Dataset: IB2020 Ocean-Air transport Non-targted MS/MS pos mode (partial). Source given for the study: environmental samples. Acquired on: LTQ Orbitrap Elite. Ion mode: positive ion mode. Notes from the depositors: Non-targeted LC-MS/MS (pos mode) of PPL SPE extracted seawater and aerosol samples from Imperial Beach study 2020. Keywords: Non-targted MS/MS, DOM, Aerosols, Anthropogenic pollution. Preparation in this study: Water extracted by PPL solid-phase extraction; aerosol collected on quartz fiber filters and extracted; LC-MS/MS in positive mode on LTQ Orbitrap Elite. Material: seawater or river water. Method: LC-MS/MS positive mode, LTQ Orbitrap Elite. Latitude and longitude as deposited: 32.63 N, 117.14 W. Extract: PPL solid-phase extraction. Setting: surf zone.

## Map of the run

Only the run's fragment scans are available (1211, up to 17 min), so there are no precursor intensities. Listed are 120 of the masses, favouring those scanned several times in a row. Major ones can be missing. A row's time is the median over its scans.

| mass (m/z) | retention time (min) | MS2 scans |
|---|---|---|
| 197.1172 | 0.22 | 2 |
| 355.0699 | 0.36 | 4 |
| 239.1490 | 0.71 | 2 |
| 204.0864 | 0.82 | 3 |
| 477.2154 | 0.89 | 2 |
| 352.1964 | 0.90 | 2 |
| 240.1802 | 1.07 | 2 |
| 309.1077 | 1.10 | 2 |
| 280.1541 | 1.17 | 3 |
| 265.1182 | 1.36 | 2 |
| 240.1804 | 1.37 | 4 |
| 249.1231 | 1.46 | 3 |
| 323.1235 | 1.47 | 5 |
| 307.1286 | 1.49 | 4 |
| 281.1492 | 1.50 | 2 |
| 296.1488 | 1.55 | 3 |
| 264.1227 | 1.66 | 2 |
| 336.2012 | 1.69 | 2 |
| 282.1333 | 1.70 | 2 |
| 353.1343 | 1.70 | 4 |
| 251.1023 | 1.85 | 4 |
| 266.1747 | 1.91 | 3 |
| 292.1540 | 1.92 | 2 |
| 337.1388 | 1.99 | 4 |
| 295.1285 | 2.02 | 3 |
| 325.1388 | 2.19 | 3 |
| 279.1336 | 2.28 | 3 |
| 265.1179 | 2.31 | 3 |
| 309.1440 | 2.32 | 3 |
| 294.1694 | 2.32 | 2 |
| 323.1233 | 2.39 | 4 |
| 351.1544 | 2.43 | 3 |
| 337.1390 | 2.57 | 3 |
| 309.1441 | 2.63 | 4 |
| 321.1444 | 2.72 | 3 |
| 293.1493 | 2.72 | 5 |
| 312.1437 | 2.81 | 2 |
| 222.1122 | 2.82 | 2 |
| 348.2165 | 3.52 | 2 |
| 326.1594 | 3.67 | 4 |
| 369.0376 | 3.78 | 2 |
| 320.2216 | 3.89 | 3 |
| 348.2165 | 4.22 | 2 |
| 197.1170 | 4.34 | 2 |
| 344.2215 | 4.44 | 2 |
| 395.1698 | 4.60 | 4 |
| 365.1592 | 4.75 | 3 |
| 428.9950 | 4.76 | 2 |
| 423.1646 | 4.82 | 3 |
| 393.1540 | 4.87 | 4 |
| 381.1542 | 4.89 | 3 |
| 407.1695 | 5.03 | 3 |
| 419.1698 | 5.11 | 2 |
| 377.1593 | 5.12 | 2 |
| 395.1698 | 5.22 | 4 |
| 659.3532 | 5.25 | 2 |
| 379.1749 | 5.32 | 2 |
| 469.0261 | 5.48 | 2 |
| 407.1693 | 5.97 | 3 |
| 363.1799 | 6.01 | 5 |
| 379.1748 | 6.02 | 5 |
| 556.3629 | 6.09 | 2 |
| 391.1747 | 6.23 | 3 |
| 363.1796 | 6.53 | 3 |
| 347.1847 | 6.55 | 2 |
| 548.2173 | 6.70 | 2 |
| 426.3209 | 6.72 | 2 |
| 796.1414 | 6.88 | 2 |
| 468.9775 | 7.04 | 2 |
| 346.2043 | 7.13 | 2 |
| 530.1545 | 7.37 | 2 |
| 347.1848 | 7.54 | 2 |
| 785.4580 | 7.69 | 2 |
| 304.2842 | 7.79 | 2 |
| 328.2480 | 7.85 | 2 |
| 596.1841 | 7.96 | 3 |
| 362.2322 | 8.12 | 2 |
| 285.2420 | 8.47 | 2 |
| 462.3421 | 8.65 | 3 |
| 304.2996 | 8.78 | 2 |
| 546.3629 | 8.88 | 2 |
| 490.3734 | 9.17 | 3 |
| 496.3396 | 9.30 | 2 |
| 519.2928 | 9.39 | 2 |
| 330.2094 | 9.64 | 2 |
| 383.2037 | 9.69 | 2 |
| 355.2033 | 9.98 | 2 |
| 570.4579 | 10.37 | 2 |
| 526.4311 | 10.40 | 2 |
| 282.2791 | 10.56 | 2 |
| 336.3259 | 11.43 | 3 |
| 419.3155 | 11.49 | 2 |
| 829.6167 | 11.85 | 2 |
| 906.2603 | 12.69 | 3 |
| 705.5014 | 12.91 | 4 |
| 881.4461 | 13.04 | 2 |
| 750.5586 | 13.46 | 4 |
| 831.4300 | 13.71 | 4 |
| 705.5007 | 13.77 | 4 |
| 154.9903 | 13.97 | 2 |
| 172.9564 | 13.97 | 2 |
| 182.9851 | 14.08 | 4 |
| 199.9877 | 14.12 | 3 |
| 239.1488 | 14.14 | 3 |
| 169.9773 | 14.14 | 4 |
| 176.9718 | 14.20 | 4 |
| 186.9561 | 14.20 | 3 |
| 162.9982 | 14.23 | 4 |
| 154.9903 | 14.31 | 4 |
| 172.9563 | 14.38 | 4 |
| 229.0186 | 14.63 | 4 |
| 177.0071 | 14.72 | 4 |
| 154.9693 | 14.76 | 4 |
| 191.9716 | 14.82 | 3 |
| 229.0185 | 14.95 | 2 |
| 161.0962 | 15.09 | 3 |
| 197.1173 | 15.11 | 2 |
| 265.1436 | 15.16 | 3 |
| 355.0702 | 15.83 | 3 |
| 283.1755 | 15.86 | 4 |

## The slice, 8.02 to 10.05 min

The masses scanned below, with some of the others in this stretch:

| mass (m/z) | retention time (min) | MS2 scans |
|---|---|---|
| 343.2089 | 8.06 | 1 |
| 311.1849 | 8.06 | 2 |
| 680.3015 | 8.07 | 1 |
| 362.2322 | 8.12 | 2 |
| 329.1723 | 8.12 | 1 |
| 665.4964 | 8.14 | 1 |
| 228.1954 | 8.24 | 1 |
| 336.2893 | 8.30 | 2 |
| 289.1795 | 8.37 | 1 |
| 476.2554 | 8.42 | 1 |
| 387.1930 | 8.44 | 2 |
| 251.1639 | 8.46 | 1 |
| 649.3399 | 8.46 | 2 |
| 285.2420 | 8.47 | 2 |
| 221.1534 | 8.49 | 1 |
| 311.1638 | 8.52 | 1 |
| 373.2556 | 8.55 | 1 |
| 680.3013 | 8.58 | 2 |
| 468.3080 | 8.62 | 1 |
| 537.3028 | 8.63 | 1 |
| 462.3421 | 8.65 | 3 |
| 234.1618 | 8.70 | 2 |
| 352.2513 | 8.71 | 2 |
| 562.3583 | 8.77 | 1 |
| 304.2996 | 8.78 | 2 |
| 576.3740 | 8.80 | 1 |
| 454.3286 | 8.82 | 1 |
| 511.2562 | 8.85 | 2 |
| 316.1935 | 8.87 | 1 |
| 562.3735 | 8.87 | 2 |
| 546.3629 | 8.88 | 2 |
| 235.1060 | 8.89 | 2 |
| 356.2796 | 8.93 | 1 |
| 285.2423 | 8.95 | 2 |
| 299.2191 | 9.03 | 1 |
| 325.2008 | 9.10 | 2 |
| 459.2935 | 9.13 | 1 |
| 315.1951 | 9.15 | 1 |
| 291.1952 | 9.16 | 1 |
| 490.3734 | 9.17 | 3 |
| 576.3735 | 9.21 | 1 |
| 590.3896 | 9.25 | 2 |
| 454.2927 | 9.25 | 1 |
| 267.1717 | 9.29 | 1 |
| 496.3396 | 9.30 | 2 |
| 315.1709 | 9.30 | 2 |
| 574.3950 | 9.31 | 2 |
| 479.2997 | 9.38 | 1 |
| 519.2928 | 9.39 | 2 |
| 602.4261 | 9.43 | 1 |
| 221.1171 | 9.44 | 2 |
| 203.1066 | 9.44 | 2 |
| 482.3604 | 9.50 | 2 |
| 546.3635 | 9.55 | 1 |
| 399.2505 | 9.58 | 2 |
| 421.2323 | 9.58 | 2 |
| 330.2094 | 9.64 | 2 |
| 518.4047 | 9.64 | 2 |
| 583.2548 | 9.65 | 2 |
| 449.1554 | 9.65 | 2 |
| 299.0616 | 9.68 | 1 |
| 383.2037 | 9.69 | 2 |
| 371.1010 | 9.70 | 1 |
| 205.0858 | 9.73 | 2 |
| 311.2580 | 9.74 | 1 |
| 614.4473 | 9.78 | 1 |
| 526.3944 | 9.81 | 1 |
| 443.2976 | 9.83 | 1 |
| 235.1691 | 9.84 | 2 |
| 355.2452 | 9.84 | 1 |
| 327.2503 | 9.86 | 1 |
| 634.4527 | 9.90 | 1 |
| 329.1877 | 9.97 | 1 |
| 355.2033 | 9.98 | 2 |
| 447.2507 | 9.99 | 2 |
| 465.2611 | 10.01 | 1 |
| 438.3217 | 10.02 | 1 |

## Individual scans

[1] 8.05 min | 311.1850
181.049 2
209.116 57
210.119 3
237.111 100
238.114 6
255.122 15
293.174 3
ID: Tentative composition C17H27O5+.
Assigned peaks: 255.122 = C13H19O5+ loss of C4H8; 237.111 = C13H17O4+ loss of C4H10O; 209.116 = C12H17O3+

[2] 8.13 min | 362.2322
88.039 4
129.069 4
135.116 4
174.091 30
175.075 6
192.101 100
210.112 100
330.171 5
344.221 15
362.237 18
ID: Likely formula C21H31NO4 ([M+H]+, ion C21H32NO4+).
Assigned peaks: 344.221 = C21H30NO3+ loss of H2O; 210.112 = C11H16NO3+; 192.101 = C11H14NO2+; 175.075 = C11H11O2+; 174.091 = C11H12NO+; 135.116 = C10H15+; 129.069 = C10H9+

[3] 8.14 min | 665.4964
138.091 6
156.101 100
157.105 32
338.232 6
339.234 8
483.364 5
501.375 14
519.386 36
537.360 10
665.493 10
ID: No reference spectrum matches. Formula: undetermined. Small ions: 156.101 C8H14NO2+, 138.091 C8H12NO+.

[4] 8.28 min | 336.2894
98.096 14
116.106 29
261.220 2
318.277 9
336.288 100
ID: Likely formula C21H37NO2 ([M+H]+, ion C21H38NO2+).
Assigned peaks: 336.288 = precursor; 318.277 = C21H36NO+ loss of H2O; 261.220 = C18H29O+ loss of C3H9NO; 116.106 = C6H14NO+; 98.096 = C6H12N+

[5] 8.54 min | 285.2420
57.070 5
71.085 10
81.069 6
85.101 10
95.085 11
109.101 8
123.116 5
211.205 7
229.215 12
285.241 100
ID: The ion is C17H33O3+.
Assigned peaks: 285.241 = precursor; 229.215 = C14H29O2+ loss of C3H4O; 211.205 = C14H27O+ loss of C3H6O2; 123.116 = C9H15+; 109.101 = C8H13+; 95.085 = C7H11+; 85.101 = C6H13+; 81.069 = C6H9+; 71.085 = C5H11+; 57.070 = C4H9+

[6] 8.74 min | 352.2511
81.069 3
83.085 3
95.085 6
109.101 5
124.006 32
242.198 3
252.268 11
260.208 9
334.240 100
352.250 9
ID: Likely formula C17H37NO4S ([M+H]+, ion C17H38NO4S+). Likely class: Organic sulfonic acids and derivatives.
Ranked candidates for C17H37NO4S [M+H]+: Capnine, CC(C)CCCCCCCCCCCC(O)C(N)CS(=O)(=O)O, p=9%; CCCCCCCCCCCCCCC(O)C(N)CS(=O)(=O)O (in silico), p=3%; other, p=88%
Assigned peaks: 352.250 = precursor; 334.240 = C17H36NO3S+ loss of H2O; 124.006 = C2H6NO3S+; 109.101 = C8H13+; 95.085 = C7H11+

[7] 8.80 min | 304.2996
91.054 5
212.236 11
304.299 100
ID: Benzododecinium, CCCCCCCCCCCC[N+](C)(C)Cc1ccccc1 or a close isomer (C21H38N, [M]+). Likely class: Benzene and substituted derivatives.
Assigned peaks: 304.299 = precursor; 212.236 = C14H30N+ loss of C7H8; 91.054 = C7H7+

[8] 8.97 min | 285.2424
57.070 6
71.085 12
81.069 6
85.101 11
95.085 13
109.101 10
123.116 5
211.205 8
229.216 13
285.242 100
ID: The ion is C17H33O3+.
Assigned peaks: 285.242 = precursor; 229.216 = C14H29O2+ loss of C3H4O; 211.205 = C14H27O+ loss of C3H6O2; 123.116 = C9H15+; 109.101 = C8H13+; 95.085 = C7H11+; 85.101 = C6H13+; 81.069 = C6H9+; 71.085 = C5H11+; 57.070 = C4H9+

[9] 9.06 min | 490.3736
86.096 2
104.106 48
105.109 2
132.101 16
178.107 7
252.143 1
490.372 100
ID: The ion is C26H52NO7+.
Assigned peaks: 490.372 = precursor; 178.107 = C7H16NO4+; 132.101 = C6H14NO2+; 104.106 = C5H14NO+

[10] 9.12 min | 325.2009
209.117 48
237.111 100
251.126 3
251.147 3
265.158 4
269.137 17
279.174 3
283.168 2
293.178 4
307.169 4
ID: Likely formula C18H28O5 ([M+H]+, ion C18H29O5+). This scan alone may not settle the call.
Assigned peaks: 269.137 = C14H21O5+ loss of C4H8; 237.111 = C13H17O4+ loss of C5H12O; 209.117 = C12H17O3+

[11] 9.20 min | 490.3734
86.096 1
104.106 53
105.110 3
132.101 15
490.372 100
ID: [M+H]+ of C26H51NO7; probably LDGCC 16:0, CCCCCCCCCCCCCCCC(=O)OCC(O)COC(OCC[N+](C)(C)C)C(=O)[O-] or a near isomer.
Assigned peaks: 490.372 = precursor; 132.101 = C6H14NO2+; 104.106 = C5H14NO+

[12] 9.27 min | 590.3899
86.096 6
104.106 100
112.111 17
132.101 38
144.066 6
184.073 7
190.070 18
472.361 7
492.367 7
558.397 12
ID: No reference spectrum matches. Formula: undetermined. Small ions: 132.101 C6H14NO2+, 112.111 C7H14N+, 104.106 C5H14NO+, 86.096 C5H12N+. Possible markers: 104.106 (choline).

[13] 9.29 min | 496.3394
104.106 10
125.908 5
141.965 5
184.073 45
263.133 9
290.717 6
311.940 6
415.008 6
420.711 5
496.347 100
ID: Fragments are those of a lysophosphatidylcholine. Mass fits LPC 16:0, C24H50NO7P, as [M+H]+.
Assigned peaks: 184.073 = C5H15NO4P+; 104.106 = C5H14NO+

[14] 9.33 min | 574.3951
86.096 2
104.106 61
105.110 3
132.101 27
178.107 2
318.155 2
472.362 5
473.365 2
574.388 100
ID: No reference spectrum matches. Formula candidates: C30H56NO9+, score 0.69. If C30H56NO9+: fragments: 472.362 C26H50NO6+, 132.101 C6H14NO2+, 104.106 C5H14NO+.

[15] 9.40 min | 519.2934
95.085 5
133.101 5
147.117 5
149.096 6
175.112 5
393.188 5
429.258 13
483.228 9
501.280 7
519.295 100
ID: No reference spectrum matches. Formula: undetermined. Neutral losses: H2O to 501.280. Small ions: 133.101 C10H13+, 95.085 C7H11+.

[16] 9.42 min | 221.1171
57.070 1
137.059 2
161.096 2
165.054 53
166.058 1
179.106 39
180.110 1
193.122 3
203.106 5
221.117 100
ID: The ion is C13H17O3+.
Assigned peaks: 221.117 = precursor; 203.106 = C13H15O2+ loss of H2O; 193.122 = C12H17O2+ loss of CO; 179.106 = C11H15O2+ loss of C2H2O; 165.054 = C9H9O3+ loss of C4H8

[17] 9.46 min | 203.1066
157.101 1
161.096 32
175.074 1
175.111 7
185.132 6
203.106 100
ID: The ion is C13H15O2+.
Assigned peaks: 203.106 = precursor; 175.111 = C12H15O+ loss of CO; 161.096 = C11H13O+ loss of C2H2O

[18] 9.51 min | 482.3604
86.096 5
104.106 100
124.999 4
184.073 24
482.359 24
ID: Likely the lipid LPC O-16:0 (C24H52NO6P, [M+H]+).
Assigned peaks: 482.359 = precursor; 184.073 = C5H15NO4P+; 124.999 = C2H6O4P+; 104.106 = C5H14NO+; 86.096 = C5H12N+

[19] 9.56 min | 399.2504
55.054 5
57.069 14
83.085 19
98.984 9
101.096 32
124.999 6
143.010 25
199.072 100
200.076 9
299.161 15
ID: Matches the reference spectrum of Tri(butoxyethyl)phosphate. Formula C18H39O7P, ion [M+H]+, structure CCCCOCCOP(=O)(OCCOCCCC)OCCOCCCC. Belongs to Organic phosphoric acids and derivatives.
Assigned peaks: 299.161 = C12H28O6P+; 199.072 = C6H16O5P+; 143.010 = C2H8O5P+; 124.999 = C2H6O4P+; 101.096 = C6H13O+; 98.984 = H4O4P+; 83.085 = C6H11+; 57.069 = C4H9+

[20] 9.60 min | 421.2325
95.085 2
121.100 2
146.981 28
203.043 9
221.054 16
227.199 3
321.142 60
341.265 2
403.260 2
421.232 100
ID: Comes out with scan 19, and together they fit one molecule, C18H39O7P, as [M+H]+ there and [M+Na]+ here. That would make the ion C18H39NaO7P+.
Ranked candidates for C18H39O7P [M+Na]+: Tri(butoxyethyl)phosphate, CCCCOCCOP(=O)(OCCOCCCC)OCCOCCCC, p=16%; other, p=84%
Assigned peaks: 421.232 = precursor; 321.142 = C12H27NaO6P+; 227.199 = C14H27O2+; 221.054 = C6H15NaO5P+; 203.043 = C6H13NaO4P+; 146.981 = C2H5NaO4P+; 121.100 = C9H13+

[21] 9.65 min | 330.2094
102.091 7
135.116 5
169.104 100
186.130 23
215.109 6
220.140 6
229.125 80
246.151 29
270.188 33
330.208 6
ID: Likely formula C17H31NO3S ([M+H]+, ion C17H32NO3S+). Likely class: Carboxylic acids and derivatives.
Assigned peaks: 330.208 = precursor; 270.188 = C15H28NOS+ loss of C2H4O2; 246.151 = C12H24NO2S+ loss of C5H8O; 229.125 = C12H21O2S+; 215.109 = C11H19O2S+; 186.130 = C10H20NS+; 169.104 = C10H17S+; 135.116 = C10H15+; 102.091 = C5H12NO+

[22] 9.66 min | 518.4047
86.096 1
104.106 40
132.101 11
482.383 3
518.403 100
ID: The ion is C28H56NO7+.
Assigned peaks: 518.403 = precursor; 482.383 = C28H52NO5+ loss of 2 H2O; 132.101 = C6H14NO2+; 104.106 = C5H14NO+

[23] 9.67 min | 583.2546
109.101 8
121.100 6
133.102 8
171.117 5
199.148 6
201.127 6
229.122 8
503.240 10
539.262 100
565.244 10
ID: Tentative composition C33H35N4O6+. This scan alone may not settle the call.
Assigned peaks: 539.262 = C32H35N4O4+ loss of CO2; 229.122 = C15H17O2+; 201.127 = C14H17O+; 199.148 = C15H19+; 121.100 = C9H13+; 109.101 = C8H13+

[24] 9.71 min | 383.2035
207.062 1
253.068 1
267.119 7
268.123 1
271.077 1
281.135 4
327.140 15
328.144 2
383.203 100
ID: [M+Na]+ of C18H32O7, probably Tributyl citrate, CCCCOC(=O)CC(O)(CC(=O)OCCCC)C(=O)OCCCC. Likely class: Carboxylic acids and derivatives.
Ranked candidates for C18H32O7 [M+Na]+: Tributyl citrate, CCCCOC(=O)CC(O)(CC(=O)OCCCC)C(=O)OCCCC, p=86%; tris(2-methylpropyl) 2-hydroxypropane-1,2,3-tricarboxylate, CC(C)COC(=O)CC(O)(CC(=O)OCC(C)C)C(=O)OCC(C)C, p=6%; other, p=8%
Assigned peaks: 383.203 = precursor; 327.140 = C14H24NaO7+ loss of C4H8; 281.135 = C13H22NaO5+; 271.077 = C10H16NaO7+; 267.119 = C12H20NaO5+

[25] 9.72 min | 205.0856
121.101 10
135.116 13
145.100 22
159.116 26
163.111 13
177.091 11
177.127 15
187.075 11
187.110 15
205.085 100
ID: Tentative composition C12H13O3+.
Assigned peaks: 205.085 = precursor; 187.075 = C12H11O2+ loss of H2O; 177.091 = C11H13O2+ loss of CO; 121.101 = C9H13+ loss of C3O3

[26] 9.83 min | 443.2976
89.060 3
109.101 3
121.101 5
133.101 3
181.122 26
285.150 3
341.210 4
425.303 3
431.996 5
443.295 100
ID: Likely formula C22H44O7 ([M+Na]+, ion C22H44NaO7+). This scan alone may not settle the call.
Ranked candidates for C22H44O7 [M+Na]+: 3,6,9,12,15-Pentaoxaheptacosanoicacid, CCCCCCCCCCCCOCCOCCOCCOCCOCC(=O)O, p=33%; other, p=67%
Assigned peaks: 443.295 = precursor; 181.122 = C11H17O2+; 133.101 = C10H13+; 121.101 = C9H13+; 109.101 = C8H13+; 89.060 = C4H9O2+

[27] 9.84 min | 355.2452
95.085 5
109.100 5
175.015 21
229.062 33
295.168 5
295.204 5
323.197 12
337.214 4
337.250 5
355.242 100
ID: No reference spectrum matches. Formula: undetermined. Small ions: 109.100 C8H13+, 95.085 C7H11+.

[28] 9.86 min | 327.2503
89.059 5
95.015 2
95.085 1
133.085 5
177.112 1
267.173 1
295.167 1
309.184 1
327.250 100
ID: Likely formula C17H36O4 ([M+Na]+, ion C17H36NaO4+). This ion alone may not settle the call.
Assigned peaks: 327.250 = precursor; 95.085 = C7H11+

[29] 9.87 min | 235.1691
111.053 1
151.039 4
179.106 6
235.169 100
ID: Likely formula C15H22O2 ([M+H]+, ion C15H23O2+).
Assigned peaks: 235.169 = precursor; 179.106 = C11H15O2+ loss of C4H8

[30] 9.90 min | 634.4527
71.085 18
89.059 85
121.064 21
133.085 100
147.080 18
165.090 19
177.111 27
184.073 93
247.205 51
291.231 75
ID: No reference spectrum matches. Formula: undetermined. Small ions: 133.085 C6H13O3+, 121.064 C8H9O+, 89.059 C4H9O2+, 71.085 C5H11+. Possible markers: 133.085 (polyethylene glycol unit), 89.059 (polyethylene glycol unit).

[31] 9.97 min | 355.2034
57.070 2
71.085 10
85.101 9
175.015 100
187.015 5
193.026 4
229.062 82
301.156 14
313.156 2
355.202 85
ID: Likely formula C19H31O4P ([M+H]+, ion C19H32O4P+). Likely class: Organic phosphoric acids and derivatives.
Assigned peaks: 355.202 = precursor; 301.156 = C15H26O4P+ loss of C4H6; 229.062 = C10H14O4P+; 187.015 = C7H8O4P+; 175.015 = C6H8O4P+; 85.101 = C6H13+; 71.085 = C5H11+

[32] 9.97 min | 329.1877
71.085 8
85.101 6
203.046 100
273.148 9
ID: Tentative composition C17H30O4P+.
Assigned peaks: 203.046 = C8H12O4P+; 85.101 = C6H13+; 71.085 = C5H11+

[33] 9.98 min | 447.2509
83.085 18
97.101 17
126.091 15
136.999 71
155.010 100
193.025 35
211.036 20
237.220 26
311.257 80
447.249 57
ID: Tentative composition C22H40O7P+. Likely class: Glycerophospholipids.
Assigned peaks: 447.249 = precursor; 311.257 = C19H35O3+; 237.220 = C16H29O+; 211.036 = C6H12O6P+; 193.025 = C6H10O5P+; 155.010 = C3H8O5P+; 136.999 = C3H6O4P+; 97.101 = C7H13+; 83.085 = C6H11+

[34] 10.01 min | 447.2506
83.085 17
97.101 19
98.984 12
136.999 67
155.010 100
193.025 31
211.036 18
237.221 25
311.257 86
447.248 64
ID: Tentative composition C22H40O7P+. Likely class: Glycerophospholipids.
Assigned peaks: 447.248 = precursor; 311.257 = C19H35O3+; 237.221 = C16H29O+; 211.036 = C6H12O6P+; 193.025 = C6H10O5P+; 155.010 = C3H8O5P+; 136.999 = C3H6O4P+; 98.984 = H4O4P+; 97.101 = C7H13+; 83.085 = C6H11+

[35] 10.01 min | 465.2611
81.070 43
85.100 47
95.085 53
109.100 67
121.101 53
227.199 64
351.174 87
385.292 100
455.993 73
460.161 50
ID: Tentative composition C22H42O8P+. This ion alone may not settle the call.
Assigned peaks: 385.292 = C22H41O5+ loss of HPO3; 227.199 = C14H27O2+; 121.101 = C9H13+; 109.100 = C8H13+; 95.085 = C7H11+; 85.100 = C6H13+; 81.070 = C6H9+

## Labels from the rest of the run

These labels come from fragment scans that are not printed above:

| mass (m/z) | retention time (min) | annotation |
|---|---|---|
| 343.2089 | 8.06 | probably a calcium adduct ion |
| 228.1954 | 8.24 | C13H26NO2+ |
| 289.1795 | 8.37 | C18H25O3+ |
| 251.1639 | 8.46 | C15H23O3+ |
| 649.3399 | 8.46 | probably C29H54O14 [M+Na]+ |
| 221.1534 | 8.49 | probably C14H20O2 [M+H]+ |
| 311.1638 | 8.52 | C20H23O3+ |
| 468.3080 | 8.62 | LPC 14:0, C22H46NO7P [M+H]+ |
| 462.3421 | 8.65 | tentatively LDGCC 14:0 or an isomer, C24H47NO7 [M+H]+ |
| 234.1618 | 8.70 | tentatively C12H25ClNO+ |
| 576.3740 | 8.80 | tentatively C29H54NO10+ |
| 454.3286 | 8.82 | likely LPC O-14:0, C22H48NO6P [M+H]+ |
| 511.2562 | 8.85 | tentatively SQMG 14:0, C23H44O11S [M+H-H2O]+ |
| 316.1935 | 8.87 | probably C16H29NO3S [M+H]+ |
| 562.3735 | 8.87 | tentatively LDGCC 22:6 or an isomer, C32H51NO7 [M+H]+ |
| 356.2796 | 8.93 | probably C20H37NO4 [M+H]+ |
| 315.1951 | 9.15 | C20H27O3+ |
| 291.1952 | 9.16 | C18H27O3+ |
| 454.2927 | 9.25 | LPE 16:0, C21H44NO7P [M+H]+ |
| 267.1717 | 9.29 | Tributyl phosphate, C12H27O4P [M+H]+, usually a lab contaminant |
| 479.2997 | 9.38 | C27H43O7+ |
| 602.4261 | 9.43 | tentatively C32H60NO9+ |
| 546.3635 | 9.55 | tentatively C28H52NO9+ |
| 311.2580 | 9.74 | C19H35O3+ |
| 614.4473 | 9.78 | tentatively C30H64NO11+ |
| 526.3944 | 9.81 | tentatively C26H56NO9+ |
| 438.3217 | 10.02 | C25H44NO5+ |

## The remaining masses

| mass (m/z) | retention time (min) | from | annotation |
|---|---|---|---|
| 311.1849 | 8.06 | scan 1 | tentatively C17H27O5+ |
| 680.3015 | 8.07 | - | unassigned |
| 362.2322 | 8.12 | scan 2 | probably C21H31NO4 [M+H]+ |
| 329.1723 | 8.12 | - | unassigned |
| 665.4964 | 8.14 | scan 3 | unassigned |
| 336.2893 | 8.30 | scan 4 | probably C21H37NO2 [M+H]+ |
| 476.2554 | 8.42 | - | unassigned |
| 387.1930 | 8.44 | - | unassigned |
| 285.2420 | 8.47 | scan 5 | C17H33O3+ |
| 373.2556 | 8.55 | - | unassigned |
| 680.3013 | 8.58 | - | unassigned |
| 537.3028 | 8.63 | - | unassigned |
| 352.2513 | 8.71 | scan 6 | probably C17H37NO4S [M+H]+ |
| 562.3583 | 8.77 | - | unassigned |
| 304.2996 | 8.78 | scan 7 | Benzododecinium or an isomer, C21H38N [M]+, usually a lab contaminant |
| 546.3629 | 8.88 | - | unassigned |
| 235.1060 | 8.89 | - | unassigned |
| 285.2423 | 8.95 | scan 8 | C17H33O3+ |
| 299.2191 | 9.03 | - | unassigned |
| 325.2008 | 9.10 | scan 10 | probably C18H28O5 [M+H]+ |
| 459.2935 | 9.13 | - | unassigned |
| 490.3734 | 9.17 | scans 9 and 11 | likely LDGCC 16:0 or an isomer, C26H51NO7 [M+H]+ |
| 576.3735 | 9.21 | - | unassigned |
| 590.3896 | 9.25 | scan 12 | unassigned |
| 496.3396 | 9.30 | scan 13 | LPC 16:0, C24H50NO7P [M+H]+ |
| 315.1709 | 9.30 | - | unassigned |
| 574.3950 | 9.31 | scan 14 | unassigned |
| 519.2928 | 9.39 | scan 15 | unassigned |
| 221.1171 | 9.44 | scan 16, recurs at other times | C13H17O3+ (perhaps background, or a peak's tail) |
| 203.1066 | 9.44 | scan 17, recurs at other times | C13H15O2+ (perhaps background, or a peak's tail) |
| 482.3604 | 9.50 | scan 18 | likely LPC O-16:0, C24H52NO6P [M+H]+ |
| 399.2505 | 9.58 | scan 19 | putatively Tri(butoxyethyl)phosphate, C18H39O7P [M+H]+, usually a lab contaminant |
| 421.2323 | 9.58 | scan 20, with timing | probably [M+Na]+ of the molecule that gives 399.2505 (putatively Tri(butoxyethyl)phosphate), usually a lab contaminant |
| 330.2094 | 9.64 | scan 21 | probably C17H31NO3S [M+H]+ |
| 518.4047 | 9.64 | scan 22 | C28H56NO7+ |
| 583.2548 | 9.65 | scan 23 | tentatively C33H35N4O6+ |
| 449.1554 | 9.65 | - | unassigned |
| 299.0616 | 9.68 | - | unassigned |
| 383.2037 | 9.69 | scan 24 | likely Tributyl citrate, C18H32O7 [M+Na]+, usually a lab contaminant |
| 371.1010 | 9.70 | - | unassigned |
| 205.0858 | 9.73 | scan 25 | tentatively C12H13O3+ |
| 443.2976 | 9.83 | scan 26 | probably C22H44O7 [M+Na]+ |
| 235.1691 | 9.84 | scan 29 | probably C15H22O2 [M+H]+ |
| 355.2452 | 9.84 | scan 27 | unassigned |
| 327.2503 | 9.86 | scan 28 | probably C17H36O4 [M+Na]+ |
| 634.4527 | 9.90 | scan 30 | unassigned |
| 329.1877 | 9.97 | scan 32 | tentatively C17H30O4P+ |
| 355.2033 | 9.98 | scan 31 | probably C19H31O4P [M+H]+ |
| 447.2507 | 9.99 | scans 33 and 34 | tentatively C22H40O7P+ |
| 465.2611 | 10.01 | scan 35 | tentatively C22H42O8P+ |

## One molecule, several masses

- At 9.58 min, 2 masses probably come from one molecule, putatively Tri(butoxyethyl)phosphate (C18H39O7P), usually a lab contaminant: 399.2505 [M+H]+ and 421.2323 [M+Na]+.